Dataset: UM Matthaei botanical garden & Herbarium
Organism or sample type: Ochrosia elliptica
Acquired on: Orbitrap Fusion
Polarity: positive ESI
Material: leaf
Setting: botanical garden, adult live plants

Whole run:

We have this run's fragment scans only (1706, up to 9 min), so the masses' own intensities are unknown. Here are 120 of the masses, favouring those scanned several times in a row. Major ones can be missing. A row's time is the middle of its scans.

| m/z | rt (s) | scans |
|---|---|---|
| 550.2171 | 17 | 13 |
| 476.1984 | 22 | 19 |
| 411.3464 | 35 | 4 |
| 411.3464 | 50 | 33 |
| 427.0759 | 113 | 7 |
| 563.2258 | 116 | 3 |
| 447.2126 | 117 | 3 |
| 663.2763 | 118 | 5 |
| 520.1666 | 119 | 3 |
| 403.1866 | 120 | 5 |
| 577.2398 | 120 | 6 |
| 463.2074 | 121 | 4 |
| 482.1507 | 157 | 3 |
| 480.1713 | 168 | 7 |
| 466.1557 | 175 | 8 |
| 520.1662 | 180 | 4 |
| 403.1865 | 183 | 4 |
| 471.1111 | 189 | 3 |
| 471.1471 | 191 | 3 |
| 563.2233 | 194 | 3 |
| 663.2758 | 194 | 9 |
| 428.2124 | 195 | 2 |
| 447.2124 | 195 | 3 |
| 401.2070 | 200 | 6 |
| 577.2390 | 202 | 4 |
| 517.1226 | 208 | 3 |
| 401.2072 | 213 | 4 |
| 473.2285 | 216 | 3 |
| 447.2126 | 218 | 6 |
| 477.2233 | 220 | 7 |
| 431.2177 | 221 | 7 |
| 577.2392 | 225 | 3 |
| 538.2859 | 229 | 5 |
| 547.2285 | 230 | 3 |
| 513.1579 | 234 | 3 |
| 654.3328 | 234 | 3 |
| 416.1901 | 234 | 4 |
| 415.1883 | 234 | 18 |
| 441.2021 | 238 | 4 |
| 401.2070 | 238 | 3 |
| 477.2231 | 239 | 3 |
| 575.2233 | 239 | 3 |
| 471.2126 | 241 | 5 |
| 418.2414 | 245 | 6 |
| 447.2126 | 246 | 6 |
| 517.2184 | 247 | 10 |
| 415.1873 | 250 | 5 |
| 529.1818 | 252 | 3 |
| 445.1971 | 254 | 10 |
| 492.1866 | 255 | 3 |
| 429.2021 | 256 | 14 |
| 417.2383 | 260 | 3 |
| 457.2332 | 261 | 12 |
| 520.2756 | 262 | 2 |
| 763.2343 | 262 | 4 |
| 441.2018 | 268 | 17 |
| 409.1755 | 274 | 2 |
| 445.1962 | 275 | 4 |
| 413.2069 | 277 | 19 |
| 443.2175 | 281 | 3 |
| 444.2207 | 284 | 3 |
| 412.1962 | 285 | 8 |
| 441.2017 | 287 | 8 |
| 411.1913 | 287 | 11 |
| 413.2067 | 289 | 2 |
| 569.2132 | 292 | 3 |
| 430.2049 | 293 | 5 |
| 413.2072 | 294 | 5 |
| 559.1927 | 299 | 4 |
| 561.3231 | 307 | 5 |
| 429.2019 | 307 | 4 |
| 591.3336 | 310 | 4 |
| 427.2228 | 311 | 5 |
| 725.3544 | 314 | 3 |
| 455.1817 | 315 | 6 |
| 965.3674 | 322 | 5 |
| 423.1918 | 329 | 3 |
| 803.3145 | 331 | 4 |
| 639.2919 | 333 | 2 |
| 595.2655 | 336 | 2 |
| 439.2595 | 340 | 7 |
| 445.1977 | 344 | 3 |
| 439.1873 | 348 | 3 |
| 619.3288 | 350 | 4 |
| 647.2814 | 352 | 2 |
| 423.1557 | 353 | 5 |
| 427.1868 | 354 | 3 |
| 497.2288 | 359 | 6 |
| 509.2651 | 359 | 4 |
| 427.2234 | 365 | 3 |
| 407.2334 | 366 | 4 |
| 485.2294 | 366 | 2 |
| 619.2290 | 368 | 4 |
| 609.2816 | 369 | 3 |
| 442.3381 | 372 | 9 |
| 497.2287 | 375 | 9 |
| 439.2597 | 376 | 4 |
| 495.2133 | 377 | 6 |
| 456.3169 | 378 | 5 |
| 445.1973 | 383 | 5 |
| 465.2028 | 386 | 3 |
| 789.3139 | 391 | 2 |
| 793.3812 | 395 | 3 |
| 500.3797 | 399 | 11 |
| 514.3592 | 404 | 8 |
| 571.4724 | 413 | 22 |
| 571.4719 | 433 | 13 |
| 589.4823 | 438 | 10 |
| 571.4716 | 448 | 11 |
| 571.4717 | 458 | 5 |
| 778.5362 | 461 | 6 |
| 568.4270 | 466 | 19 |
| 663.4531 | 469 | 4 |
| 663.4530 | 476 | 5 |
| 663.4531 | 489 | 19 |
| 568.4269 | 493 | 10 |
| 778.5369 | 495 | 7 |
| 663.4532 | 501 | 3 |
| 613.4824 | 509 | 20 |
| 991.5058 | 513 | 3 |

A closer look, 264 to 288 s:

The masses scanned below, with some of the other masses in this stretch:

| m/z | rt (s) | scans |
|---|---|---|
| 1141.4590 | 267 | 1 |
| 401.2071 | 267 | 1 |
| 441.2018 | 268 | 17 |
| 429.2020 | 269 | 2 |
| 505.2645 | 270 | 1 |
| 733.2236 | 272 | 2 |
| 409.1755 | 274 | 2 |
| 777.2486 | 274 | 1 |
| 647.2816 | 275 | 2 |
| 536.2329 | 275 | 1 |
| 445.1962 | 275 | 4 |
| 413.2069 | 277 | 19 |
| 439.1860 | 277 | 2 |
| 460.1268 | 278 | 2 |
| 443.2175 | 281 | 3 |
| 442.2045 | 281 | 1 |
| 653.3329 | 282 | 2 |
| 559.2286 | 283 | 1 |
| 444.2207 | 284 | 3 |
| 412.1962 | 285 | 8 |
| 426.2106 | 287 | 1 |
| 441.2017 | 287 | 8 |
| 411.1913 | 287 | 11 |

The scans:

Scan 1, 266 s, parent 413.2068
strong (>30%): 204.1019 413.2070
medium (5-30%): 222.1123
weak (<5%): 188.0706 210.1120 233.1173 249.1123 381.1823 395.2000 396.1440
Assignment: Tentatively Reserpiline, COC(=O)C1=COC(C)C2CN3CCc4c([nH]c5cc(OC)c(OC)cc45)C3CC12 (C23H28N2O5, [M+H]+).
Chance of each structure for C23H28N2O5 [M+H]+: Reserpiline, COC(=O)C1=COC(C)C2CN3CCc4c([nH]c5cc(OC)c(OC)cc45)C3CC12 (57%); other (43%)
Assigned peaks: 188.0706 = C11H10NO2+; 204.1019 = C12H14NO2+; 210.1120 = C11H16NO3+; 222.1123 = C12H16NO3+; 233.1173 = C14H17O3+; 249.1123 = C14H17O4+; 413.2070 = C23H29N2O5+ (precursor)

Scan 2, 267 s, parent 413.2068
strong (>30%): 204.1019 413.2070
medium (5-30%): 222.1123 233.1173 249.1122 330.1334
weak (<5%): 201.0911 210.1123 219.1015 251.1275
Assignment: Tentatively Reserpiline, COC(=O)C1=COC(C)C2CN3CCc4c([nH]c5cc(OC)c(OC)cc45)C3CC12 (C23H28N2O5, [M+H]+).
Chance of each structure for C23H28N2O5 [M+H]+: Reserpiline, COC(=O)C1=COC(C)C2CN3CCc4c([nH]c5cc(OC)c(OC)cc45)C3CC12 (56%); other (44%)
Assigned peaks: 201.0911 = C13H13O2+; 204.1019 = C12H14NO2+; 210.1123 = C11H16NO3+; 219.1015 = C13H15O3+; 222.1123 = C12H16NO3+; 233.1173 = C14H17O3+; 249.1122 = C14H17O4+; 251.1275 = C14H19O4+; 330.1334 = C18H20NO5+ (C5H9N lost); 413.2070 = C23H29N2O5+ (precursor)

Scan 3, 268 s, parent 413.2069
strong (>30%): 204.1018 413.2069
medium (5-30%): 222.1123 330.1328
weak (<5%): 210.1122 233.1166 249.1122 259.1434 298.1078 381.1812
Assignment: Tentatively Reserpiline, COC(=O)C1=COC(C)C2CN3CCc4c([nH]c5cc(OC)c(OC)cc45)C3CC12 (C23H28N2O5, [M+H]+).
Chance of each structure for C23H28N2O5 [M+H]+: Reserpiline, COC(=O)C1=COC(C)C2CN3CCc4c([nH]c5cc(OC)c(OC)cc45)C3CC12 (58%); other (42%)
Assigned peaks: 204.1018 = C12H14NO2+; 210.1122 = C11H16NO3+; 222.1123 = C12H16NO3+; 233.1166 = C14H17O3+; 259.1434 = C15H19N2O2+; 330.1328 = C18H20NO5+ (C5H9N lost); 413.2069 = C23H29N2O5+ (precursor)

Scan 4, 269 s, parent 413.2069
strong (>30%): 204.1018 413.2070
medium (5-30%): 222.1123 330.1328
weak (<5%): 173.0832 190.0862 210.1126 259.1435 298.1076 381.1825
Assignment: Tentatively Reserpiline, COC(=O)C1=COC(C)C2CN3CCc4c([nH]c5cc(OC)c(OC)cc45)C3CC12 (C23H28N2O5, [M+H]+).
Chance of each structure for C23H28N2O5 [M+H]+: Reserpiline, COC(=O)C1=COC(C)C2CN3CCc4c([nH]c5cc(OC)c(OC)cc45)C3CC12 (59%); other (41%)
Assigned peaks: 204.1018 = C12H14NO2+; 210.1126 = C11H16NO3+; 222.1123 = C12H16NO3+; 330.1328 = C18H20NO5+ (C5H9N lost); 413.2070 = C23H29N2O5+ (precursor)

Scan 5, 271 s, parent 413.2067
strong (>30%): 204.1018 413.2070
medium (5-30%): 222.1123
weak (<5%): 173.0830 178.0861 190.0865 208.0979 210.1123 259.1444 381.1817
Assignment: Tentatively Reserpiline, COC(=O)C1=COC(C)C2CN3CCc4c([nH]c5cc(OC)c(OC)cc45)C3CC12 (C23H28N2O5, [M+H]+).
Chance of each structure for C23H28N2O5 [M+H]+: Reserpiline, COC(=O)C1=COC(C)C2CN3CCc4c([nH]c5cc(OC)c(OC)cc45)C3CC12 (59%); other (41%)
Assigned peaks: 204.1018 = C12H14NO2+; 210.1123 = C11H16NO3+; 222.1123 = C12H16NO3+; 413.2070 = C23H29N2O5+ (precursor)

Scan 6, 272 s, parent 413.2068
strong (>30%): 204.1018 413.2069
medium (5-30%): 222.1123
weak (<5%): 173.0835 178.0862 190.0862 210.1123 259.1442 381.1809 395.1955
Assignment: Tentatively Reserpiline, COC(=O)C1=COC(C)C2CN3CCc4c([nH]c5cc(OC)c(OC)cc45)C3CC12 (C23H28N2O5, [M+H]+).
Chance of each structure for C23H28N2O5 [M+H]+: Reserpiline, COC(=O)C1=COC(C)C2CN3CCc4c([nH]c5cc(OC)c(OC)cc45)C3CC12 (59%); other (41%)
Assigned peaks: 204.1018 = C12H14NO2+; 210.1123 = C11H16NO3+; 222.1123 = C12H16NO3+; 413.2069 = C23H29N2O5+ (precursor)

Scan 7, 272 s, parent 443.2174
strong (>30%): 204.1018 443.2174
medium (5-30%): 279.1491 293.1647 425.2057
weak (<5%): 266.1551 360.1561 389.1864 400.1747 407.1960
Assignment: The ion is C24H31N2O6+.
Assigned peaks: 204.1018 = C12H14NO2+; 266.1551 = C18H20NO+; 279.1491 = C18H19N2O+; 293.1647 = C19H21N2O+; 389.1864 = C24H25N2O3+ (3 H2O lost); 400.1747 = C22H26NO6+ (C2H5N lost); 407.1960 = C24H27N2O4+ (2 H2O lost); 425.2057 = C24H29N2O5+ (H2O lost); 443.2174 = C24H31N2O6+ (precursor)

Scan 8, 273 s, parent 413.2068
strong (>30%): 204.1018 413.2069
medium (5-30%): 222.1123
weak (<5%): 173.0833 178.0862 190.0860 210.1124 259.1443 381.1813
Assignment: Tentatively Reserpiline, COC(=O)C1=COC(C)C2CN3CCc4c([nH]c5cc(OC)c(OC)cc45)C3CC12 (C23H28N2O5, [M+H]+).
Chance of each structure for C23H28N2O5 [M+H]+: Reserpiline, COC(=O)C1=COC(C)C2CN3CCc4c([nH]c5cc(OC)c(OC)cc45)C3CC12 (59%); other (41%)
Assigned peaks: 204.1018 = C12H14NO2+; 210.1124 = C11H16NO3+; 222.1123 = C12H16NO3+; 413.2069 = C23H29N2O5+ (precursor)

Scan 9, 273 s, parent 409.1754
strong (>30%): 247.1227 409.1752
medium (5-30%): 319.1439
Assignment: Ion formula probably C23H25N2O5+.
Assigned peaks: 247.1227 = C17H15N2+; 319.1439 = C20H19N2O2+ (C3H6O3 lost); 409.1752 = C23H25N2O5+ (precursor)

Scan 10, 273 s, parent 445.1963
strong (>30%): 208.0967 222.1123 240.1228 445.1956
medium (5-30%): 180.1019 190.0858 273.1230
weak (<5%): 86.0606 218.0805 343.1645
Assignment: Likely formula C23H28N2O7 ([M+H]+, ion C23H29N2O7+).
Chance of each structure for C23H28N2O7 [M+H]+: COC(=O)C1=COC(C)C2CN3CCC4(OC3CC12)C(=O)Nc1cc(OC)c(OC)cc14 (25%); COC(=O)C1=COC(C)C2CN3CCC(=O)c4cc(OC)c(OC)cc4NC(=O)C3CC12 (20%); other (55%)
Assigned peaks: 86.0606 = C4H8NO+; 180.1019 = C10H14NO2+; 190.0858 = C11H12NO2+; 208.0967 = C11H14NO3+; 218.0805 = C12H12NO3+; 222.1123 = C12H16NO3+; 240.1228 = C12H18NO4+; 273.1230 = C15H17N2O3+; 343.1645 = C19H23N2O4+; 445.1956 = C23H29N2O7+ (precursor)

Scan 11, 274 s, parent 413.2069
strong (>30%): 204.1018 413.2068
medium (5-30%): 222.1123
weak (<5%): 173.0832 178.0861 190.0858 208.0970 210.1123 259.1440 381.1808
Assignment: Tentatively Reserpiline, COC(=O)C1=COC(C)C2CN3CCc4c([nH]c5cc(OC)c(OC)cc45)C3CC12 (C23H28N2O5, [M+H]+).
Chance of each structure for C23H28N2O5 [M+H]+: Reserpiline, COC(=O)C1=COC(C)C2CN3CCc4c([nH]c5cc(OC)c(OC)cc45)C3CC12 (59%); other (41%)
Assigned peaks: 204.1018 = C12H14NO2+; 210.1123 = C11H16NO3+; 222.1123 = C12H16NO3+; 413.2068 = C23H29N2O5+ (precursor)

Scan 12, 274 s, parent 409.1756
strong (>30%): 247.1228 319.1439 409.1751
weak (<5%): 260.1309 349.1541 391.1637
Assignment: Ion formula probably C23H25N2O5+.
Assigned peaks: 247.1228 = C17H15N2+; 319.1439 = C20H19N2O2+ (C3H6O3 lost); 409.1751 = C23H25N2O5+ (precursor)

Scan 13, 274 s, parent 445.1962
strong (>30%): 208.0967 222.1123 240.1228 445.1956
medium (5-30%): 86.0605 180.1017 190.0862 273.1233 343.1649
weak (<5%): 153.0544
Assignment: Likely formula C23H28N2O7 ([M+H]+, ion C23H29N2O7+).
Chance of each structure for C23H28N2O7 [M+H]+: COC(=O)C1=COC(C)C2CN3CCC4(OC3CC12)C(=O)Nc1cc(OC)c(OC)cc14 (25%); COC(=O)C1=COC(C)C2CN3CCC(=O)c4cc(OC)c(OC)cc4NC(=O)C3CC12 (20%); other (55%)
Assigned peaks: 86.0605 = C4H8NO+; 153.0544 = C8H9O3+; 180.1017 = C10H14NO2+; 190.0862 = C11H12NO2+; 208.0967 = C11H14NO3+; 222.1123 = C12H16NO3+; 240.1228 = C12H18NO4+; 273.1233 = C15H17N2O3+; 343.1649 = C19H23N2O4+; 445.1956 = C23H29N2O7+ (precursor)

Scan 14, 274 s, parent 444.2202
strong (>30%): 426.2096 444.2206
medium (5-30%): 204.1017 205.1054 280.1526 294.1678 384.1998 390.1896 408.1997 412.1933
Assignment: Ion formula probably C24H31N2O6+. The selected precursor is its M+1 isotope peak.

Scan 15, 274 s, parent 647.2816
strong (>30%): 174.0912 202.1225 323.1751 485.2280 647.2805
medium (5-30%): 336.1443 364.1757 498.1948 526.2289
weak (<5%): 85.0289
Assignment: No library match. Tentative formulas, best first: C32H43N2O12+, score 0.22. Neutral losses: C6H10O5 to 485.2280, C12H20O10 to 323.1751.

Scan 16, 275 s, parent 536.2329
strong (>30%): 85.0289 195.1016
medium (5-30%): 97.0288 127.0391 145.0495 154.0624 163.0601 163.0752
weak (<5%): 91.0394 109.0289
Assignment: Tentatively C=CCc1cc(OC)c(OC2OC(COC3OC(CO)C(O)C(O)C3O)C(O)C(O)C2O)c(OC)c1 or a related isomer (C23H34O13, [M+NH4]+).
Chance of each structure for C23H34O13 [M+NH4]+: C=CCc1cc(OC)c(OC2OC(COC3OC(CO)C(O)C(O)C3O)C(O)C(O)C2O)c(OC)c1 (23%); other (77%)
Assigned peaks: 85.0289 = C4H5O2+; 97.0288 = C5H5O2+; 127.0391 = C6H7O3+; 145.0495 = C6H9O4+; 163.0601 = C6H11O5+; 163.0752 = C10H11O2+; 195.1016 = C11H15O3+

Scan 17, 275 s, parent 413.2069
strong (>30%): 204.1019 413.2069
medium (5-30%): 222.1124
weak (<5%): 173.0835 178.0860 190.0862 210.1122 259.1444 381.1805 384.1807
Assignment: Tentatively Reserpiline, COC(=O)C1=COC(C)C2CN3CCc4c([nH]c5cc(OC)c(OC)cc45)C3CC12 (C23H28N2O5, [M+H]+).
Chance of each structure for C23H28N2O5 [M+H]+: Reserpiline, COC(=O)C1=COC(C)C2CN3CCc4c([nH]c5cc(OC)c(OC)cc45)C3CC12 (59%); other (41%)
Assigned peaks: 204.1019 = C12H14NO2+; 210.1122 = C11H16NO3+; 222.1124 = C12H16NO3+; 413.2069 = C23H29N2O5+ (precursor)

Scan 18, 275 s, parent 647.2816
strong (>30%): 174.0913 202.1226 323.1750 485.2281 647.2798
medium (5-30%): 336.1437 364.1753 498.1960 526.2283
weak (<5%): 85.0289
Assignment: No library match. Tentative formulas, best first: C32H43N2O12+, score 0.19. Neutral losses: C6H10O5 to 485.2281, C12H20O10 to 323.1750.

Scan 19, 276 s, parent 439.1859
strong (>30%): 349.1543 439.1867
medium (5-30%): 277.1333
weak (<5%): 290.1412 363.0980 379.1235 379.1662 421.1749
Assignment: Ion formula probably C24H27N2O6+.
Assigned peaks: 277.1333 = C18H17N2O+; 349.1543 = C21H21N2O3+ (C3H6O3 lost); 439.1867 = C24H27N2O6+ (precursor)

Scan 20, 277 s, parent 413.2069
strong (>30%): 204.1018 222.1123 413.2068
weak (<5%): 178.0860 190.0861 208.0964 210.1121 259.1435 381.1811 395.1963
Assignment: Tentatively Reserpiline, COC(=O)C1=COC(C)C2CN3CCc4c([nH]c5cc(OC)c(OC)cc45)C3CC12 (C23H28N2O5, [M+H]+).
Chance of each structure for C23H28N2O5 [M+H]+: Reserpiline, COC(=O)C1=COC(C)C2CN3CCc4c([nH]c5cc(OC)c(OC)cc45)C3CC12 (59%); other (41%)
Assigned peaks: 204.1018 = C12H14NO2+; 210.1121 = C11H16NO3+; 222.1123 = C12H16NO3+; 413.2068 = C23H29N2O5+ (precursor)

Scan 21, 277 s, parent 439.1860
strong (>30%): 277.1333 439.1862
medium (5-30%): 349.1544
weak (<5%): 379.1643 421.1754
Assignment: Ion formula probably C24H27N2O6+.
Assigned peaks: 277.1333 = C18H17N2O+; 349.1544 = C21H21N2O3+ (C3H6O3 lost); 439.1862 = C24H27N2O6+ (precursor)

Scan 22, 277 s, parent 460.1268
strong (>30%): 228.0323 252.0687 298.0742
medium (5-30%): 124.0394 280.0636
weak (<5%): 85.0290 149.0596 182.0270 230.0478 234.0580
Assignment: The ion is C19H26NO10S+.
Assigned peaks: 124.0394 = C6H6NO2+; 149.0596 = C9H9O2+; 182.0270 = C8H8NO2S+; 228.0323 = C9H10NO4S+; 252.0687 = C12H14NO3S+; 280.0636 = C13H14NO4S+; 298.0742 = C13H16NO5S+

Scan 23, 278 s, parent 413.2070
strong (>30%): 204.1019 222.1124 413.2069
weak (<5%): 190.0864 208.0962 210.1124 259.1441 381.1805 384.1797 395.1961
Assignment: Tentatively Reserpiline, COC(=O)C1=COC(C)C2CN3CCc4c([nH]c5cc(OC)c(OC)cc45)C3CC12 (C23H28N2O5, [M+H]+).
Chance of each structure for C23H28N2O5 [M+H]+: Reserpiline, COC(=O)C1=COC(C)C2CN3CCc4c([nH]c5cc(OC)c(OC)cc45)C3CC12 (59%); other (41%)
Assigned peaks: 204.1019 = C12H14NO2+; 210.1124 = C11H16NO3+; 222.1124 = C12H16NO3+; 381.1805 = C22H25N2O4+ (CH4O lost); 413.2069 = C23H29N2O5+ (precursor)

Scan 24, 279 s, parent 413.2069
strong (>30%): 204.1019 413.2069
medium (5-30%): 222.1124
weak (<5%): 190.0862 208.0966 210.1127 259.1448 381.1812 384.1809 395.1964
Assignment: Tentatively Reserpiline, COC(=O)C1=COC(C)C2CN3CCc4c([nH]c5cc(OC)c(OC)cc45)C3CC12 (C23H28N2O5, [M+H]+).
Chance of each structure for C23H28N2O5 [M+H]+: Reserpiline, COC(=O)C1=COC(C)C2CN3CCc4c([nH]c5cc(OC)c(OC)cc45)C3CC12 (59%); other (41%)
Assigned peaks: 204.1019 = C12H14NO2+; 210.1127 = C11H16NO3+; 222.1124 = C12H16NO3+; 381.1812 = C22H25N2O4+ (CH4O lost); 413.2069 = C23H29N2O5+ (precursor)

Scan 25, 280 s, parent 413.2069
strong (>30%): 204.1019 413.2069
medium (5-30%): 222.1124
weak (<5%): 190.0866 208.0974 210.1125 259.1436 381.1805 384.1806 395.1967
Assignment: Tentatively Reserpiline, COC(=O)C1=COC(C)C2CN3CCc4c([nH]c5cc(OC)c(OC)cc45)C3CC12 (C23H28N2O5, [M+H]+).
Chance of each structure for C23H28N2O5 [M+H]+: Reserpiline, COC(=O)C1=COC(C)C2CN3CCc4c([nH]c5cc(OC)c(OC)cc45)C3CC12 (59%); other (41%)
Assigned peaks: 204.1019 = C12H14NO2+; 210.1125 = C11H16NO3+; 222.1124 = C12H16NO3+; 413.2069 = C23H29N2O5+ (precursor)

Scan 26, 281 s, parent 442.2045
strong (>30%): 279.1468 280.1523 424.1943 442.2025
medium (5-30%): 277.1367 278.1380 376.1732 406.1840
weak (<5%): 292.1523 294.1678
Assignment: The ion is C24H29N2O6+. The selected precursor is its M+1 isotope peak.

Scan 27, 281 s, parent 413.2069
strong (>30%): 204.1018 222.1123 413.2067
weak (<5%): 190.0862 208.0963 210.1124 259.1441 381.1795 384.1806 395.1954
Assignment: Tentatively Reserpiline, COC(=O)C1=COC(C)C2CN3CCc4c([nH]c5cc(OC)c(OC)cc45)C3CC12 (C23H28N2O5, [M+H]+).
Chance of each structure for C23H28N2O5 [M+H]+: Reserpiline, COC(=O)C1=COC(C)C2CN3CCc4c([nH]c5cc(OC)c(OC)cc45)C3CC12 (59%); other (41%)
Assigned peaks: 204.1018 = C12H14NO2+; 210.1124 = C11H16NO3+; 222.1123 = C12H16NO3+; 381.1795 = C22H25N2O4+ (CH4O lost); 413.2067 = C23H29N2O5+ (precursor)

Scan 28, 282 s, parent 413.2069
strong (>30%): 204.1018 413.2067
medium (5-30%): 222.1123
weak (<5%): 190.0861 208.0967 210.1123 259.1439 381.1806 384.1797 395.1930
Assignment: Tentatively Reserpiline, COC(=O)C1=COC(C)C2CN3CCc4c([nH]c5cc(OC)c(OC)cc45)C3CC12 (C23H28N2O5, [M+H]+).
Chance of each structure for C23H28N2O5 [M+H]+: Reserpiline, COC(=O)C1=COC(C)C2CN3CCc4c([nH]c5cc(OC)c(OC)cc45)C3CC12 (59%); other (41%)
Assigned peaks: 204.1018 = C12H14NO2+; 210.1123 = C11H16NO3+; 222.1123 = C12H16NO3+; 381.1806 = C22H25N2O4+ (CH4O lost); 413.2067 = C23H29N2O5+ (precursor)

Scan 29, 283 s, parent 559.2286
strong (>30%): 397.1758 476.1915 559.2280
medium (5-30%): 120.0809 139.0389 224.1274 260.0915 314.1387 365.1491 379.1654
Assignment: Likely formula C28H34N2O10 ([M+H]+, ion C28H35N2O10+).
Assigned peaks: 120.0809 = C8H10N+; 139.0389 = C7H7O3+; 224.1274 = C12H18NO3+; 260.0915 = C14H14NO4+; 314.1387 = C18H20NO4+; 365.1491 = C21H21N2O4+; 379.1654 = C22H23N2O4+; 397.1758 = C22H25N2O5+; 476.1915 = C24H30NO9+ (C4H5NO lost); 559.2280 = C28H35N2O10+ (precursor)

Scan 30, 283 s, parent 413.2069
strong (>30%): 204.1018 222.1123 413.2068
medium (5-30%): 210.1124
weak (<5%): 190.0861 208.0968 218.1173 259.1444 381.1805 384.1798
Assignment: Tentatively Reserpiline, COC(=O)C1=COC(C)C2CN3CCc4c([nH]c5cc(OC)c(OC)cc45)C3CC12 (C23H28N2O5, [M+H]+).
Chance of each structure for C23H28N2O5 [M+H]+: Reserpiline, COC(=O)C1=COC(C)C2CN3CCc4c([nH]c5cc(OC)c(OC)cc45)C3CC12 (59%); other (41%)
Assigned peaks: 204.1018 = C12H14NO2+; 210.1124 = C11H16NO3+; 222.1123 = C12H16NO3+; 381.1805 = C22H25N2O4+ (CH4O lost); 413.2068 = C23H29N2O5+ (precursor)

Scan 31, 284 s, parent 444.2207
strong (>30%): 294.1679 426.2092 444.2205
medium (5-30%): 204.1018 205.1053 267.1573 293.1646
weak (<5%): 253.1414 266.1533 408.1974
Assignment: Ion formula probably C24H31N2O6+. The selected precursor is its M+1 isotope peak.

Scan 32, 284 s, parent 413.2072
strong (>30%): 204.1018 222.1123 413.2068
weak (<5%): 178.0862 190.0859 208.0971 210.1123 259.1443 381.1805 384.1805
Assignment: Tentatively Reserpiline, COC(=O)C1=COC(C)C2CN3CCc4c([nH]c5cc(OC)c(OC)cc45)C3CC12 (C23H28N2O5, [M+H]+).
Chance of each structure for C23H28N2O5 [M+H]+: Reserpiline, COC(=O)C1=COC(C)C2CN3CCc4c([nH]c5cc(OC)c(OC)cc45)C3CC12 (59%); other (41%)
Assigned peaks: 204.1018 = C12H14NO2+; 210.1123 = C11H16NO3+; 222.1123 = C12H16NO3+; 413.2068 = C23H29N2O5+ (precursor)

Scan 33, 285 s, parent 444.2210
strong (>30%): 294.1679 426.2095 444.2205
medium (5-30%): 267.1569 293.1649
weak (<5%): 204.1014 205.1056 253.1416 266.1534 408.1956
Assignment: The ion is C24H31N2O6+. The selected precursor is its M+1 isotope peak.

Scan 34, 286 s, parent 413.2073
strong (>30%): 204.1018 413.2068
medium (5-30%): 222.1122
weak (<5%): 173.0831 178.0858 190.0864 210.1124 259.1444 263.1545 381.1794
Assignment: Tentatively Reserpiline, COC(=O)C1=COC(C)C2CN3CCc4c([nH]c5cc(OC)c(OC)cc45)C3CC12 (C23H28N2O5, [M+H]+).
Chance of each structure for C23H28N2O5 [M+H]+: Reserpiline, COC(=O)C1=COC(C)C2CN3CCc4c([nH]c5cc(OC)c(OC)cc45)C3CC12 (59%); other (41%)
Assigned peaks: 204.1018 = C12H14NO2+; 210.1124 = C11H16NO3+; 222.1122 = C12H16NO3+; 413.2068 = C23H29N2O5+ (precursor)

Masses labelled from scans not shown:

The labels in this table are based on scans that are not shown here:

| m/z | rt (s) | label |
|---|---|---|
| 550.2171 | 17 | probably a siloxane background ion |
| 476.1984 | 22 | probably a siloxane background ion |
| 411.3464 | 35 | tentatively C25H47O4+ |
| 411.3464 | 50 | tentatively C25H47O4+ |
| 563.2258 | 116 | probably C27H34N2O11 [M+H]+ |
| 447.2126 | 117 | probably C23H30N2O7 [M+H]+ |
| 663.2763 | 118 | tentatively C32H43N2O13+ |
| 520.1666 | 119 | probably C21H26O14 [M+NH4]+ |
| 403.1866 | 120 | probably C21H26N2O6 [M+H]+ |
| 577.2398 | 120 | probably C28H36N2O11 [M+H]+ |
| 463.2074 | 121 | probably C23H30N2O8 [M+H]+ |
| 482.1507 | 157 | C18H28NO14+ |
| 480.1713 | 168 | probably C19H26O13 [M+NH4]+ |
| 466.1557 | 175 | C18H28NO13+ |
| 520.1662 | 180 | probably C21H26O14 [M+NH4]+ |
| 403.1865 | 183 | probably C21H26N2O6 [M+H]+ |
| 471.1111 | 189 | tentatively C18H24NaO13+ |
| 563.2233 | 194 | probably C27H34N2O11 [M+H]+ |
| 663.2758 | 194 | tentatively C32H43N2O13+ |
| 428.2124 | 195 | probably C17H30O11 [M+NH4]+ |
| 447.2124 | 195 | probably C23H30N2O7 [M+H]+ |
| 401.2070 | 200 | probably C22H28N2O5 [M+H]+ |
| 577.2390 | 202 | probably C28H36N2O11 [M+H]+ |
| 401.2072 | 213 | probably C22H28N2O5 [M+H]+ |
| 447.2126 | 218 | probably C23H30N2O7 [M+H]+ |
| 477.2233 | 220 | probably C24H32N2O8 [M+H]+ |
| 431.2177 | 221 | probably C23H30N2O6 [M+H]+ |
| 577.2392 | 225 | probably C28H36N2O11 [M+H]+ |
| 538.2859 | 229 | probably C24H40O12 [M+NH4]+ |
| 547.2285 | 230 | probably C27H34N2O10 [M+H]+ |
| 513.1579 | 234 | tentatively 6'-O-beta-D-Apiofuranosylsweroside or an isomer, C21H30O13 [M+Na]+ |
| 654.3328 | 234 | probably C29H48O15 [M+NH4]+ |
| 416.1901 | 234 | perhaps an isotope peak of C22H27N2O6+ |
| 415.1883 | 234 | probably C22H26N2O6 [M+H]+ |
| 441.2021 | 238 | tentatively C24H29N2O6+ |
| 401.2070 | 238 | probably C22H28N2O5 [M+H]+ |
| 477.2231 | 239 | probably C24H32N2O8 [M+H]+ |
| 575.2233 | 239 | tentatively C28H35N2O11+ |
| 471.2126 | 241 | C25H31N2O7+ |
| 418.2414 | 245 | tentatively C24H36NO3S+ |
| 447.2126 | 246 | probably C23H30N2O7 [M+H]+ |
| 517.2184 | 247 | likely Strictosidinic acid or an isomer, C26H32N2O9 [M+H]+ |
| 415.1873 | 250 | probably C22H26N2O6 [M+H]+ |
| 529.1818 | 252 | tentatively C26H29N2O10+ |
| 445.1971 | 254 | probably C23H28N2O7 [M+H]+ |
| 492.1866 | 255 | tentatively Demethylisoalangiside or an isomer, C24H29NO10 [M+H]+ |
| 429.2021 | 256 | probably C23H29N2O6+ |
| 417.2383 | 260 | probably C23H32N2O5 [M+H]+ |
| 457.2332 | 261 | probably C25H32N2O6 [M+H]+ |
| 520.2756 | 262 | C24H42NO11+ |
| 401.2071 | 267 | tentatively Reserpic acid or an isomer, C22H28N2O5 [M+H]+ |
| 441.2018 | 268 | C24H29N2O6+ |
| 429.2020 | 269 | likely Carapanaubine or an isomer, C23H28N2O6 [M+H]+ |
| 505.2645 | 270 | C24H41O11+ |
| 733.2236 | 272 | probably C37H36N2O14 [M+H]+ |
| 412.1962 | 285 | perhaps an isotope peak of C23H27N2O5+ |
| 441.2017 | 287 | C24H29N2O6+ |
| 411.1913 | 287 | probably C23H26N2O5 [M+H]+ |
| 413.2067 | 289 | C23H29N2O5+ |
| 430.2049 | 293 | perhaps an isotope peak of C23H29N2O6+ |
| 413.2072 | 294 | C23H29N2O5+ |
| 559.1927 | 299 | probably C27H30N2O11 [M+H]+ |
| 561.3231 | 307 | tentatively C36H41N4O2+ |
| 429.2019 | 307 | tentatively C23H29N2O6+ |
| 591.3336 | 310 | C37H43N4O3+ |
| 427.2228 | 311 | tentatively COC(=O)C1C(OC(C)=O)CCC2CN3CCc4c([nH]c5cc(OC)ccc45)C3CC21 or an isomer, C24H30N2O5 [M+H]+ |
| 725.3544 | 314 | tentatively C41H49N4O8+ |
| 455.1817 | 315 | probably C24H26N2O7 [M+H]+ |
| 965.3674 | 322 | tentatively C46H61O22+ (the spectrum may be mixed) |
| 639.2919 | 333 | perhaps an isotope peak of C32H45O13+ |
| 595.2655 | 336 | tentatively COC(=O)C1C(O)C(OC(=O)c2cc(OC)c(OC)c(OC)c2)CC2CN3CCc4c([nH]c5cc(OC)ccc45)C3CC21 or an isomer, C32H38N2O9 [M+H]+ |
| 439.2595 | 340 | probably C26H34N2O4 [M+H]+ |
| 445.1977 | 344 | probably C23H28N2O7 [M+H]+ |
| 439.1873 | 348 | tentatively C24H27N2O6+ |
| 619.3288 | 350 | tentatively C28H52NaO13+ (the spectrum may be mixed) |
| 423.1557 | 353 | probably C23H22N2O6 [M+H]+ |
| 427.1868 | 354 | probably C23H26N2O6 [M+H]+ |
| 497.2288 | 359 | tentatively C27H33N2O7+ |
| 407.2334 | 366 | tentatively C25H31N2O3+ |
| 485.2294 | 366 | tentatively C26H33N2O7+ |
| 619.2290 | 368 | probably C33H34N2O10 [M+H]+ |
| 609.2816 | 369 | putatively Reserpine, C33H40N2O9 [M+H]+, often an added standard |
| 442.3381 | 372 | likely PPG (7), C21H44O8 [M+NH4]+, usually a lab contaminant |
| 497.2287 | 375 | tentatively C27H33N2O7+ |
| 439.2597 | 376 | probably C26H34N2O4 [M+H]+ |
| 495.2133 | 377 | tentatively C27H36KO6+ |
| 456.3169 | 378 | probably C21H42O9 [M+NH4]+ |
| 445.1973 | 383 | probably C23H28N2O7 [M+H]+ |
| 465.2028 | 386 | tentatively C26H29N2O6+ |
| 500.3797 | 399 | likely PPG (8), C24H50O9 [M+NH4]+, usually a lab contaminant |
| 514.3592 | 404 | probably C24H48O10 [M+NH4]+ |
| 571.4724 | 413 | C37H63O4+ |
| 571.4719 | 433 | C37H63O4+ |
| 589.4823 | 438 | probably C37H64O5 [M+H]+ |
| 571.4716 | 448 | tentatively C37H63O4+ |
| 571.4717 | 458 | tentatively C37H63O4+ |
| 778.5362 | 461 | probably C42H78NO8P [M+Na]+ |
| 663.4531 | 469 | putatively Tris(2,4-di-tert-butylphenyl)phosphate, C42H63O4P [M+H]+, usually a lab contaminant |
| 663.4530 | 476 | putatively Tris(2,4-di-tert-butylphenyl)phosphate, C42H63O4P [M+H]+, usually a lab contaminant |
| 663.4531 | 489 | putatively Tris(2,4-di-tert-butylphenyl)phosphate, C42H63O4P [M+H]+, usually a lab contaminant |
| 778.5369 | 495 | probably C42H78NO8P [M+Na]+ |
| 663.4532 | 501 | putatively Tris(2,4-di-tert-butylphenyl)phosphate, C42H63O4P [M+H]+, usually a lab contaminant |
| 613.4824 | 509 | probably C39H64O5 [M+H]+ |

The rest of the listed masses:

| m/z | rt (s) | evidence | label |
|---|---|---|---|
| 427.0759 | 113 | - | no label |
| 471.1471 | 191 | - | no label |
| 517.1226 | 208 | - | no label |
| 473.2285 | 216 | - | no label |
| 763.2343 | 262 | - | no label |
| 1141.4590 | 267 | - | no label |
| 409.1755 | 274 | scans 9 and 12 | tentatively C23H25N2O5+ |
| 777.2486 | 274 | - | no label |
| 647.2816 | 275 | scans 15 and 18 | no label |
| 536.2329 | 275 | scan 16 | tentatively C=CCc1cc(OC)c(OC2OC(COC3OC(CO)C(O)C(O)C3O)C(O)C(O)C2O)c(OC)c1 or an isomer, C23H34O13 [M+NH4]+ |
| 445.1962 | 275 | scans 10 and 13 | probably C23H28N2O7 [M+H]+ |
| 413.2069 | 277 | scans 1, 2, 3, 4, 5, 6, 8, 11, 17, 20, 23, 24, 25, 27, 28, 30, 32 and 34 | tentatively Reserpiline, C23H28N2O5 [M+H]+ |
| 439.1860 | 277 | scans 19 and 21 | tentatively C24H27N2O6+ |
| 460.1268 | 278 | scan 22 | C19H26NO10S+ |
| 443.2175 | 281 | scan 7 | C24H31N2O6+ |
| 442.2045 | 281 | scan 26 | perhaps an isotope peak of C24H29N2O6+ |
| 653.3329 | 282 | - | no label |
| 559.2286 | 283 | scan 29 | probably C28H34N2O10 [M+H]+ |
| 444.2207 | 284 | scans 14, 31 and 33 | perhaps an isotope peak of C24H31N2O6+ |
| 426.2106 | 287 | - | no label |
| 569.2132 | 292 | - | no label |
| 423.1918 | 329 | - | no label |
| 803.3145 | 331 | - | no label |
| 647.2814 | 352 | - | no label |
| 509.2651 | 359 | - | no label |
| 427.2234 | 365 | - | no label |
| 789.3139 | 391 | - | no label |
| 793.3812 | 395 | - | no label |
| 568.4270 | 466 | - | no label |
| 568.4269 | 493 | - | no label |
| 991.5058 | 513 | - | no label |